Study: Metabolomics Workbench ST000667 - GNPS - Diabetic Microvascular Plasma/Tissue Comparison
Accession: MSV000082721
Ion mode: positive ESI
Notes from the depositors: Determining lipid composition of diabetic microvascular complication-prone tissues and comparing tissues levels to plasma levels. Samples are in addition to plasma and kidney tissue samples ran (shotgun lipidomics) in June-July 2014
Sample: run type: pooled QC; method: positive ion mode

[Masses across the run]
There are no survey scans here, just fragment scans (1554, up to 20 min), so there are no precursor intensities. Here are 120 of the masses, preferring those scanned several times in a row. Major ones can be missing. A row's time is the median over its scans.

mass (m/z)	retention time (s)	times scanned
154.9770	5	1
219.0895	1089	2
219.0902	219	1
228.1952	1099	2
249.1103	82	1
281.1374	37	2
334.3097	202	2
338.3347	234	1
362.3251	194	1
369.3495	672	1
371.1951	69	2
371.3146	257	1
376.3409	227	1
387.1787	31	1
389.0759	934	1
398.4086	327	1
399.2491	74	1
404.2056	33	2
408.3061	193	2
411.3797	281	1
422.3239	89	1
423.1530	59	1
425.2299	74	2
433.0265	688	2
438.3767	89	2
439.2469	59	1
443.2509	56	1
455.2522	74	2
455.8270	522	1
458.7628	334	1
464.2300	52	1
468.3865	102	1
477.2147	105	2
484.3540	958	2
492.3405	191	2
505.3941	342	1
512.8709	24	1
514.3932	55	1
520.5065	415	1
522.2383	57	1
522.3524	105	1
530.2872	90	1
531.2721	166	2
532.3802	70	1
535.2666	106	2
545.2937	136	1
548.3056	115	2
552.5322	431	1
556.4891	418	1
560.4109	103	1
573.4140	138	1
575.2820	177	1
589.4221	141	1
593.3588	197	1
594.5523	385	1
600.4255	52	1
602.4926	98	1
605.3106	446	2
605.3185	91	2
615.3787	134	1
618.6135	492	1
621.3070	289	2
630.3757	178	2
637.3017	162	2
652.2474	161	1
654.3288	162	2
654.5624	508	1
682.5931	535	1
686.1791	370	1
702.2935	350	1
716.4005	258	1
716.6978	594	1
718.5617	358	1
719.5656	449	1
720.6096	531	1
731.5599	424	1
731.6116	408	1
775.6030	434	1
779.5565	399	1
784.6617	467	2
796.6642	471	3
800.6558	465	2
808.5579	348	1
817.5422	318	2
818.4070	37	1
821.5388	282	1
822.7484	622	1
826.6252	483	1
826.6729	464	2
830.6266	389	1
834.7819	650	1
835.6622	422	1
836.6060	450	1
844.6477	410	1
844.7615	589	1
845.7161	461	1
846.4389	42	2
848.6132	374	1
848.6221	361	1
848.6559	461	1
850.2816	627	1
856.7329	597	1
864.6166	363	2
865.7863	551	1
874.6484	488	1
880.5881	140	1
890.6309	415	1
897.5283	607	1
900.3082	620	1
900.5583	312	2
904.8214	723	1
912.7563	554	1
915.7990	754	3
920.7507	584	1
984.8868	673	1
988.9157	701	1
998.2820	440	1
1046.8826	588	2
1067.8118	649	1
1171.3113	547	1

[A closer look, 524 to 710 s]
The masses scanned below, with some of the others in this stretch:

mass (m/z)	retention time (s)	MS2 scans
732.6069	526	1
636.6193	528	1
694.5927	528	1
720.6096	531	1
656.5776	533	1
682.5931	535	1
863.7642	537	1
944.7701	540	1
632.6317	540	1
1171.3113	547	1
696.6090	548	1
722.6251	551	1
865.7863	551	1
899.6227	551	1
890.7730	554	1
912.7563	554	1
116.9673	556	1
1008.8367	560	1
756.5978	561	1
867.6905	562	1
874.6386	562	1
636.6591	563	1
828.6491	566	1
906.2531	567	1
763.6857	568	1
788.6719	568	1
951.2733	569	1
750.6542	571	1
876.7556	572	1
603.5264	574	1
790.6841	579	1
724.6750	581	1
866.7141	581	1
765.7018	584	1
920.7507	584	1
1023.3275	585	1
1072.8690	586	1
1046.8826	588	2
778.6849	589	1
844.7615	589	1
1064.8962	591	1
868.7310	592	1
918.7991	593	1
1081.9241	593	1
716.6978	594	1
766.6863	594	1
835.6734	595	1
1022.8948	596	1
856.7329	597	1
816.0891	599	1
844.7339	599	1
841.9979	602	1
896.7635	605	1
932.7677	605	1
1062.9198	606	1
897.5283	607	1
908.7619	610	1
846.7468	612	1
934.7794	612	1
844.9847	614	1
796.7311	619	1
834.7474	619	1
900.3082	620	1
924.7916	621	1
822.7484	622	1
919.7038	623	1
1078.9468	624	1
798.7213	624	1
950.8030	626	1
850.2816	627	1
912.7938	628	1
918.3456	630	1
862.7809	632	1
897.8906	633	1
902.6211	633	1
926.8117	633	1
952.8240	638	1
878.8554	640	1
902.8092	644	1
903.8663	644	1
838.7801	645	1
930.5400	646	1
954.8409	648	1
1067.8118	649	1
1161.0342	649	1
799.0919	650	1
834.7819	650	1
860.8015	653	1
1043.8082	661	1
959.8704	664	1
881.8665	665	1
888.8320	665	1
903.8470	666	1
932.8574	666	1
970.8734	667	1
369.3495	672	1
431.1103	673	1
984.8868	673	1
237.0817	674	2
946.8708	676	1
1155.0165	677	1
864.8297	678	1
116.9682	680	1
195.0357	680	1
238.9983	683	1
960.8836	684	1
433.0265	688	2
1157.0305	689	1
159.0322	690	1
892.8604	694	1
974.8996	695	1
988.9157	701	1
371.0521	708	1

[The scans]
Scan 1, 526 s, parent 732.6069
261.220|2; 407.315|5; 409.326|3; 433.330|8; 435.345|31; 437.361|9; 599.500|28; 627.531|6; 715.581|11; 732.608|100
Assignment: [M+NH4]+ of TG 42:4, C45H78O6 (rule-based lipid annotation).
Fragment ions:
- m/z 261.220 C18H29O+
- m/z 407.315 C25H43O4+
- m/z 433.330 C27H45O4+
- m/z 435.345 C27H47O4+
- m/z 437.361 C27H49O4+
- m/z 599.500 C39H67O4+
- m/z 627.531 C41H71O4+
- m/z 732.608 C45H82NO6+ precursor

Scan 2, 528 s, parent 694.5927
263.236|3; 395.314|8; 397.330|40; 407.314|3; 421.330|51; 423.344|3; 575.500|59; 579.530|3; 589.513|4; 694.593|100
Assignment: Likely formula C42H76O6 ([M+NH4]+, ion C42H80NO6+). Likely class: Glycerolipids.
Fragment ions:
- m/z 263.236 C18H31O+
- m/z 395.314 C24H43O4+
- m/z 397.330 C24H45O4+
- m/z 407.314 C25H43O4+
- m/z 421.330 C26H45O4+
- m/z 423.344 C26H47O4+
- m/z 575.500 C37H67O4+
- m/z 694.593 C42H80NO6+ precursor

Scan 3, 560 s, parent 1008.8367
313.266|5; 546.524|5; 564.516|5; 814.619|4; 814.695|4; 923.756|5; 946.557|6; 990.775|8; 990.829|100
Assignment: Likely formula C60H113NO10 ([M+H]+, ion C60H114NO10+). Likely class: Sphingolipids. A better scan would help confirm this.
Fragment ions:
- m/z 923.756 C55H103O10+
- m/z 990.829 C60H112NO9+
Structure candidates for C60H113NO10 [M+H]+, most likely first:
- CCCCCCC=CCCCCCCCCCC(=O)OC1C(OCC(NC(=O)C(O)CCCCCCCCCCCCCCCC)C(O)C=CCCCCCCCCCCCCC)OC(CO)C(O)C1O (0.40)
- none of these (0.60)

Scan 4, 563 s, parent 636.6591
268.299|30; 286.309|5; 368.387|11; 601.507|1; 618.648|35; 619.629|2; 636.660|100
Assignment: The ion is C42H86NO2+.
Fragment ions:
- m/z 268.299 C18H38N+
- m/z 286.309 C18H40NO+
- m/z 368.387 C24H50NO+
- m/z 636.660 C42H86NO2+ precursor

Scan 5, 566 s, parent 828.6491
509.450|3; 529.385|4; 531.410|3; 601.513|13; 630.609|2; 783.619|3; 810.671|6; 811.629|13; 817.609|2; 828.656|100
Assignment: Neutral losses: NH3 to 811.629. Formula: undetermined. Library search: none.

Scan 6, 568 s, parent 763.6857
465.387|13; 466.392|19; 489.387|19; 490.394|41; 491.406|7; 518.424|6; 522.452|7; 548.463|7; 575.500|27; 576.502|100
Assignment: Best ion formula, uncertain: C47H91N2O5+. This ion alone may not settle the call.
Fragment ions:
- m/z 491.406 C31H55O4+
- m/z 522.452 C32H60NO4+
- m/z 575.500 C37H67O4+
- m/z 576.502 C36H66NO4+

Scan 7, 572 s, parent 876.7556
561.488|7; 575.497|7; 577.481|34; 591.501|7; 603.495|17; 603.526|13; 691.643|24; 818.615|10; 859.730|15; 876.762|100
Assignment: The ion is C54H102NO7+. Likely class: Glycerolipids. A better scan would help confirm this.
Fragment ions:
- m/z 561.488 C36H65O4+
- m/z 577.481 C36H65O5+
- m/z 591.501 C37H67O5+
- m/z 603.495 C38H67O5+
- m/z 876.762 C54H102NO7+ precursor

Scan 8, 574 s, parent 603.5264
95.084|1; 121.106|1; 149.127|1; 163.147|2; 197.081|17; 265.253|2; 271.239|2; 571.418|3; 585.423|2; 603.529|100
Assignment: Fragments with one fitting formula: 149.127 C6H17N2O2+. Formula candidates: C34H71N2O6+, score 0.10. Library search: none.

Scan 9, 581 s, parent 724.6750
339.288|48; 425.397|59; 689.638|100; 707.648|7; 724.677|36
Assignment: The ion is C45H90NO5+. Likely class: Glycerolipids.
Fragment ions:
- m/z 339.288 C21H39O3+
- m/z 425.397 C27H53O3+
- m/z 724.677 C45H90NO5+ precursor

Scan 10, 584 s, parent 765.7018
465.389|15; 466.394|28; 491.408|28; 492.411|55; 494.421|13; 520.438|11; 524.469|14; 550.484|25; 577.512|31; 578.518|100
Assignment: The ion is C47H93N2O5+. This ion alone may not settle the call.

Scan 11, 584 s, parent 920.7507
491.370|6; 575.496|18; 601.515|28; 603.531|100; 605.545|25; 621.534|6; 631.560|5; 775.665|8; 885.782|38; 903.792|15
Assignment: Best ion formula, uncertain: C59H100NO6+.

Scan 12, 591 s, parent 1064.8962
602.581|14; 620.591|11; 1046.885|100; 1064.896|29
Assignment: Best ion formula, uncertain: C64H122NO10+. This ion alone may not settle the call.

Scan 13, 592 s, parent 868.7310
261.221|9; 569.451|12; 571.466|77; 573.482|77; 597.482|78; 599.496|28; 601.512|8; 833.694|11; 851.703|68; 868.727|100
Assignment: Best ion formula, uncertain: C55H96NO6+. The selected precursor is its M+2 isotope peak.

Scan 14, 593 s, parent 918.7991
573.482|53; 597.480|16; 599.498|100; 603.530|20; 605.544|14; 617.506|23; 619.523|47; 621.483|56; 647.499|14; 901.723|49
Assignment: Best ion formula, uncertain: C57H106NO7+. The selected precursor is its M+2 isotope peak.

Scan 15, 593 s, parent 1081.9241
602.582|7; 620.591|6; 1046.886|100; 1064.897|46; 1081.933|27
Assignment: The ion is C64H125N2O10+.

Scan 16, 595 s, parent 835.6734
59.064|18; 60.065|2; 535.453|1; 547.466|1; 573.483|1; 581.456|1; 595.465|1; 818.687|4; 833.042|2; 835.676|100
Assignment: The ion is C52H92NaO6+. This ion alone may not settle the call.

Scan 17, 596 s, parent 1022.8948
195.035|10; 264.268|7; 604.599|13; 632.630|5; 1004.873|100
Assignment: Likely formula C62H119NO9 ([M+H]+, ion C62H120NO9+).

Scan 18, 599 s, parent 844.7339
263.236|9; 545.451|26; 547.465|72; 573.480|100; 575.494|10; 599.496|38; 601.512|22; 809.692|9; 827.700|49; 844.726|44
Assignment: The ion is C53H98NO6+. A better scan would help confirm this.

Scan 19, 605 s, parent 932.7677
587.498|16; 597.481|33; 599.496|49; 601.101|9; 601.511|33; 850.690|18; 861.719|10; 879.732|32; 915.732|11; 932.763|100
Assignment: Best ion formula, uncertain: C60H102NO6+. A better scan would help confirm this.

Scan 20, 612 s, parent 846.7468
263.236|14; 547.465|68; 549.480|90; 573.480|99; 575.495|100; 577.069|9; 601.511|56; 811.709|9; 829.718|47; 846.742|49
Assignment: Best ion formula, uncertain: C53H98NO6+. The selected precursor is its M+2 isotope peak.

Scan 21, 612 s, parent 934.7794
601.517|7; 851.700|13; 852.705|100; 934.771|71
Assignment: Formula: undetermined. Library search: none. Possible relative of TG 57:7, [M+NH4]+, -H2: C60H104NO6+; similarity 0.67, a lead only.

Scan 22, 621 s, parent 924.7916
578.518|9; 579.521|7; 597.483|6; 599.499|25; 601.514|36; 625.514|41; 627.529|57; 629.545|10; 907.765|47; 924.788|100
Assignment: Best ion formula, uncertain: C59H104NO6+. The selected precursor is its M+2 isotope peak.

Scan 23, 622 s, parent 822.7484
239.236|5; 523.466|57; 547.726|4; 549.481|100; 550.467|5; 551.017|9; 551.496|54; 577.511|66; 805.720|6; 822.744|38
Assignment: Best ion formula, uncertain: C51H100NO6+. This spectrum alone may not be enough to confirm it.

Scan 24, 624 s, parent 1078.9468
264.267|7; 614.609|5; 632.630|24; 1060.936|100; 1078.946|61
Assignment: Best ion formula, uncertain: C66H126NO9+. The selected precursor is its M+2 isotope peak.

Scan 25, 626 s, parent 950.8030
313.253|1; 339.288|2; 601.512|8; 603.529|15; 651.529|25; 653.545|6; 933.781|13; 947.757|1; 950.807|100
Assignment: Best ion formula, uncertain: C61H106NO6+. The selected precursor is its M+2 isotope peak.

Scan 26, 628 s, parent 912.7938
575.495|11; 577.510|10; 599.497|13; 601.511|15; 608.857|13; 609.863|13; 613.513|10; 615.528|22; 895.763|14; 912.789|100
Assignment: Best ion formula, uncertain: C58H104NO6+. The selected precursor is its M+2 isotope peak.

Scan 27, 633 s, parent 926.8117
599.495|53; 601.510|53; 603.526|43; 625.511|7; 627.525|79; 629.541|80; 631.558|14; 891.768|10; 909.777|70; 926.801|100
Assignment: The ion is C59H108NO6+.

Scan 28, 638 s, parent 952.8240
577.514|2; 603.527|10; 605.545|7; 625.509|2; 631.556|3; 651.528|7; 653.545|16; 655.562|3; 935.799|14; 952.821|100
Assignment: Precursor ion composition C61H110NO6+; no structure assigned.
Fragment ions:
- m/z 625.509 C40H67NO4+•
- m/z 631.556 C40H73NO4+•
- m/z 655.562 C43H75O4+
- m/z 952.821 C61H110NO6+ precursor

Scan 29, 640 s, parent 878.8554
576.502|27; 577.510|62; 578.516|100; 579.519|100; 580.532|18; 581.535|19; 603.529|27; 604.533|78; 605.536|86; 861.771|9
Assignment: Best ion formula, uncertain: C56H112NO5+. Some main peaks are unassigned, so the spectrum may be mixed.

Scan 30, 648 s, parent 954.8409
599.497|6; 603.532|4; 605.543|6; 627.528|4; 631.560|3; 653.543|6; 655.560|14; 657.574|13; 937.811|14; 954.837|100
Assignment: Best ion formula, uncertain: C61H110NO6+. The selected precursor is its M+2 isotope peak.

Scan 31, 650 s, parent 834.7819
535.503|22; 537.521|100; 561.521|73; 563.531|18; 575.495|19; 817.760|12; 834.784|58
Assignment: Neutral losses: NH3 to 817.760. Formula: undetermined. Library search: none. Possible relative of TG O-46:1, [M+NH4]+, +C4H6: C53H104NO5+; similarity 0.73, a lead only.

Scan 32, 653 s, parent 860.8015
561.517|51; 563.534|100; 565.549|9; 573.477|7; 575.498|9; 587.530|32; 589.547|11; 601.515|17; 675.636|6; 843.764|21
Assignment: Best ion formula, uncertain: C55H106NO5+. A better scan would help confirm this.

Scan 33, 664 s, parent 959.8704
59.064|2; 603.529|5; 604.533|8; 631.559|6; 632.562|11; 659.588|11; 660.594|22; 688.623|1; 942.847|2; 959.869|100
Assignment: Best ion formula, uncertain: C60H115N2O6+. This ion alone may not settle the call.
Fragment ions:
- m/z 603.529 C34H71N2O6+
- m/z 604.533 C38H70NO4+
- m/z 631.559 C36H75N2O6+
- m/z 632.562 C40H74NO4+
- m/z 659.588 C42H77NO4+•
- m/z 660.594 C42H78NO4+
- m/z 688.623 C44H82NO4+
- m/z 942.847 C60H112NO6+
- m/z 959.869 C60H115N2O6+ precursor

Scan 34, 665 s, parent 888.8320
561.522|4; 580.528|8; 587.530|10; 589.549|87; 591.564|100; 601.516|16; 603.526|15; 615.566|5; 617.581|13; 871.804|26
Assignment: Best ion formula, uncertain: C57H110NO5+. This ion alone may not settle the call.

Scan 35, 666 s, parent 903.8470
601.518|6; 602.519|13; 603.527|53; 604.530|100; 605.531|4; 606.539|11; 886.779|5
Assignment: Best ion formula, uncertain: C57H111N2O5+. This ion alone may not settle the call.
Fragment ions:
- m/z 604.530 C38H70NO4+

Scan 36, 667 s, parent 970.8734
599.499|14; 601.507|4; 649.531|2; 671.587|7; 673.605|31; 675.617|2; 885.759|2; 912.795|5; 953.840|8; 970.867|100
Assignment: Formula: undetermined. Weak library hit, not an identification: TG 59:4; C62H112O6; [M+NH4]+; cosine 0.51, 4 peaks.

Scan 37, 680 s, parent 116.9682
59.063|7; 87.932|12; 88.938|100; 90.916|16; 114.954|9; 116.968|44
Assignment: Likely inorganic or metal-containing ion.

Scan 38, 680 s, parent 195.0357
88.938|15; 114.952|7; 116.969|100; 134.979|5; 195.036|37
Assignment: Likely inorganic or metal-containing ion.

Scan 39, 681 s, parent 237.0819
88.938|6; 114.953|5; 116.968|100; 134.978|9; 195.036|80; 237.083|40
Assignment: Likely inorganic or metal-containing ion.

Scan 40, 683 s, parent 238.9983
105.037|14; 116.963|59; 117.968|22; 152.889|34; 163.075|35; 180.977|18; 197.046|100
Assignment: Likely inorganic or metal-containing ion. A better scan would help confirm this.

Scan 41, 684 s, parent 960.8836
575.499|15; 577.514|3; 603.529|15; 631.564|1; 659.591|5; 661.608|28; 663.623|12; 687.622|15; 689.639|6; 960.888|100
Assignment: Best ion formula, uncertain: C61H118NO6+. A better scan would help confirm this.

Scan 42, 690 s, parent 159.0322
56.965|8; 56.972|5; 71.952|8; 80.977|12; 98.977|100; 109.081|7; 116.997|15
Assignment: Likely inorganic or metal-containing ion.

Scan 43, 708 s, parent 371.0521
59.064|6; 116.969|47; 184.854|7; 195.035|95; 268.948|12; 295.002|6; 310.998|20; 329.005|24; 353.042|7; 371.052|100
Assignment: Likely metal adduct ion. A better scan would help confirm this.

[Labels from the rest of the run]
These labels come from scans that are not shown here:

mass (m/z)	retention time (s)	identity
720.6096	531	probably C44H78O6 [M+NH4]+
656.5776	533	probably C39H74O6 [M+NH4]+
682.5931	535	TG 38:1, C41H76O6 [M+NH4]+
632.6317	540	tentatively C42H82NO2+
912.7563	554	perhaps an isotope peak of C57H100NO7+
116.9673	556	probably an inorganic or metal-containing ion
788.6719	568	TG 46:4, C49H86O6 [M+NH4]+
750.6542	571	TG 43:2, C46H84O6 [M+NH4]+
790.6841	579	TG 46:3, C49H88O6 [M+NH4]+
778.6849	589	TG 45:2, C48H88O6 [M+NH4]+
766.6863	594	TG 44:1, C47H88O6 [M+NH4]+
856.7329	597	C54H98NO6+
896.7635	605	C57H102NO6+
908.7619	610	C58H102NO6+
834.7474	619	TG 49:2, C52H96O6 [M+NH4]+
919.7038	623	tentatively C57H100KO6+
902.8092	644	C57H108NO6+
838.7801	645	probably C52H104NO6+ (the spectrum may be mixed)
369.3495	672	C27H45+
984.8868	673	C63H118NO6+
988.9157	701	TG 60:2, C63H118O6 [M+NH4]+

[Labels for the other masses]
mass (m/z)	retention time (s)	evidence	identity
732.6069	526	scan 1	TG 42:4, C45H78O6 [M+NH4]+
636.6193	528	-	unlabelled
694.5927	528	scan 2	probably C42H76O6 [M+NH4]+
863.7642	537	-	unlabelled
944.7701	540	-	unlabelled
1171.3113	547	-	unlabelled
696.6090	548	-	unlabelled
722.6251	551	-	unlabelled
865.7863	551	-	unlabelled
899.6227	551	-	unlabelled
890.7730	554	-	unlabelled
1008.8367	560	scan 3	probably C60H113NO10 [M+H]+
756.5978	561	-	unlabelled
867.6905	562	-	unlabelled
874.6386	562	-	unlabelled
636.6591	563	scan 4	C42H86NO2+
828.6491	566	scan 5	unlabelled
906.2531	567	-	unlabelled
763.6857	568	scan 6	tentatively C47H91N2O5+
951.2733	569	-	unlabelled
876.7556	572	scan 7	probably C54H102NO7+
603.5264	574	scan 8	unlabelled
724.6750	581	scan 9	C45H90NO5+
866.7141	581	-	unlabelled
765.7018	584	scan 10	probably C47H93N2O5+
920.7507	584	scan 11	perhaps an isotope peak of C59H100NO6+
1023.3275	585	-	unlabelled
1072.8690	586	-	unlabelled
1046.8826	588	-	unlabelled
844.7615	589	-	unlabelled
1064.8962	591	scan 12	tentatively C64H122NO10+
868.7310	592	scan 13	perhaps an isotope peak of C55H96NO6+
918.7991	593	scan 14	perhaps an isotope peak of C57H106NO7+
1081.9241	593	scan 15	probably C64H125N2O10+
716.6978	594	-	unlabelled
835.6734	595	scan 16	probably C52H92NaO6+
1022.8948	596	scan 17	probably C62H119NO9 [M+H]+
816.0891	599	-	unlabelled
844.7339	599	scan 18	probably C53H98NO6+
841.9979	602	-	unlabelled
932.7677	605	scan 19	tentatively C60H102NO6+
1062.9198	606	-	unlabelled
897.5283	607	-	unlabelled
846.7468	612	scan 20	perhaps an isotope peak of C53H98NO6+
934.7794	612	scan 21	unlabelled
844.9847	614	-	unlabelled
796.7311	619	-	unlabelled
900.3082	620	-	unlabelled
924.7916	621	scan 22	perhaps an isotope peak of C59H104NO6+
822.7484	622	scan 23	tentatively C51H100NO6+
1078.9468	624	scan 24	perhaps an isotope peak of C66H126NO9+
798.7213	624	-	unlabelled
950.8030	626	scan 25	perhaps an isotope peak of C61H106NO6+
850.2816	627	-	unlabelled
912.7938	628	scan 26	perhaps an isotope peak of C58H104NO6+
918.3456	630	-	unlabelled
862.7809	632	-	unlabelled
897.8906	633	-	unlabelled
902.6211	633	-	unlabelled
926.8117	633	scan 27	probably C59H108NO6+
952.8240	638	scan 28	C61H110NO6+
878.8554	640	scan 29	tentatively C56H112NO5+ (the spectrum may be mixed)
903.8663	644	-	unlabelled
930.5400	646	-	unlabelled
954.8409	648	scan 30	perhaps an isotope peak of C61H110NO6+
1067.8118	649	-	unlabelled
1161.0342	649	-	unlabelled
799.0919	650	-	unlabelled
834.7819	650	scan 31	unlabelled
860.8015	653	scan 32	tentatively C55H106NO5+
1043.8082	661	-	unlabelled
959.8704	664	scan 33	tentatively C60H115N2O6+
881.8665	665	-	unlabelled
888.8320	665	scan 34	tentatively C57H110NO5+
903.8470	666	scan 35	tentatively C57H111N2O5+
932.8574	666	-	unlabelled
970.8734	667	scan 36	unlabelled
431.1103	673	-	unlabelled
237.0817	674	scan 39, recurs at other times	probably an inorganic or metal-containing ion (perhaps background, or a peak's tail)
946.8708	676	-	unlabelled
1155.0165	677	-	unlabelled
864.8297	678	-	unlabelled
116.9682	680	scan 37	probably an inorganic or metal-containing ion
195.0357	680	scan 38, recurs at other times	probably an inorganic or metal-containing ion (perhaps background, or a peak's tail)
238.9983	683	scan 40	probably an inorganic or metal-containing ion
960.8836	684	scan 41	tentatively C61H118NO6+
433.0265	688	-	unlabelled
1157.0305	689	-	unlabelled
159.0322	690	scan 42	probably an inorganic or metal-containing ion
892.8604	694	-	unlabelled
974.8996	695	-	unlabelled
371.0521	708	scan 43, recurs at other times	probably a metal adduct ion (perhaps background, or a peak's tail)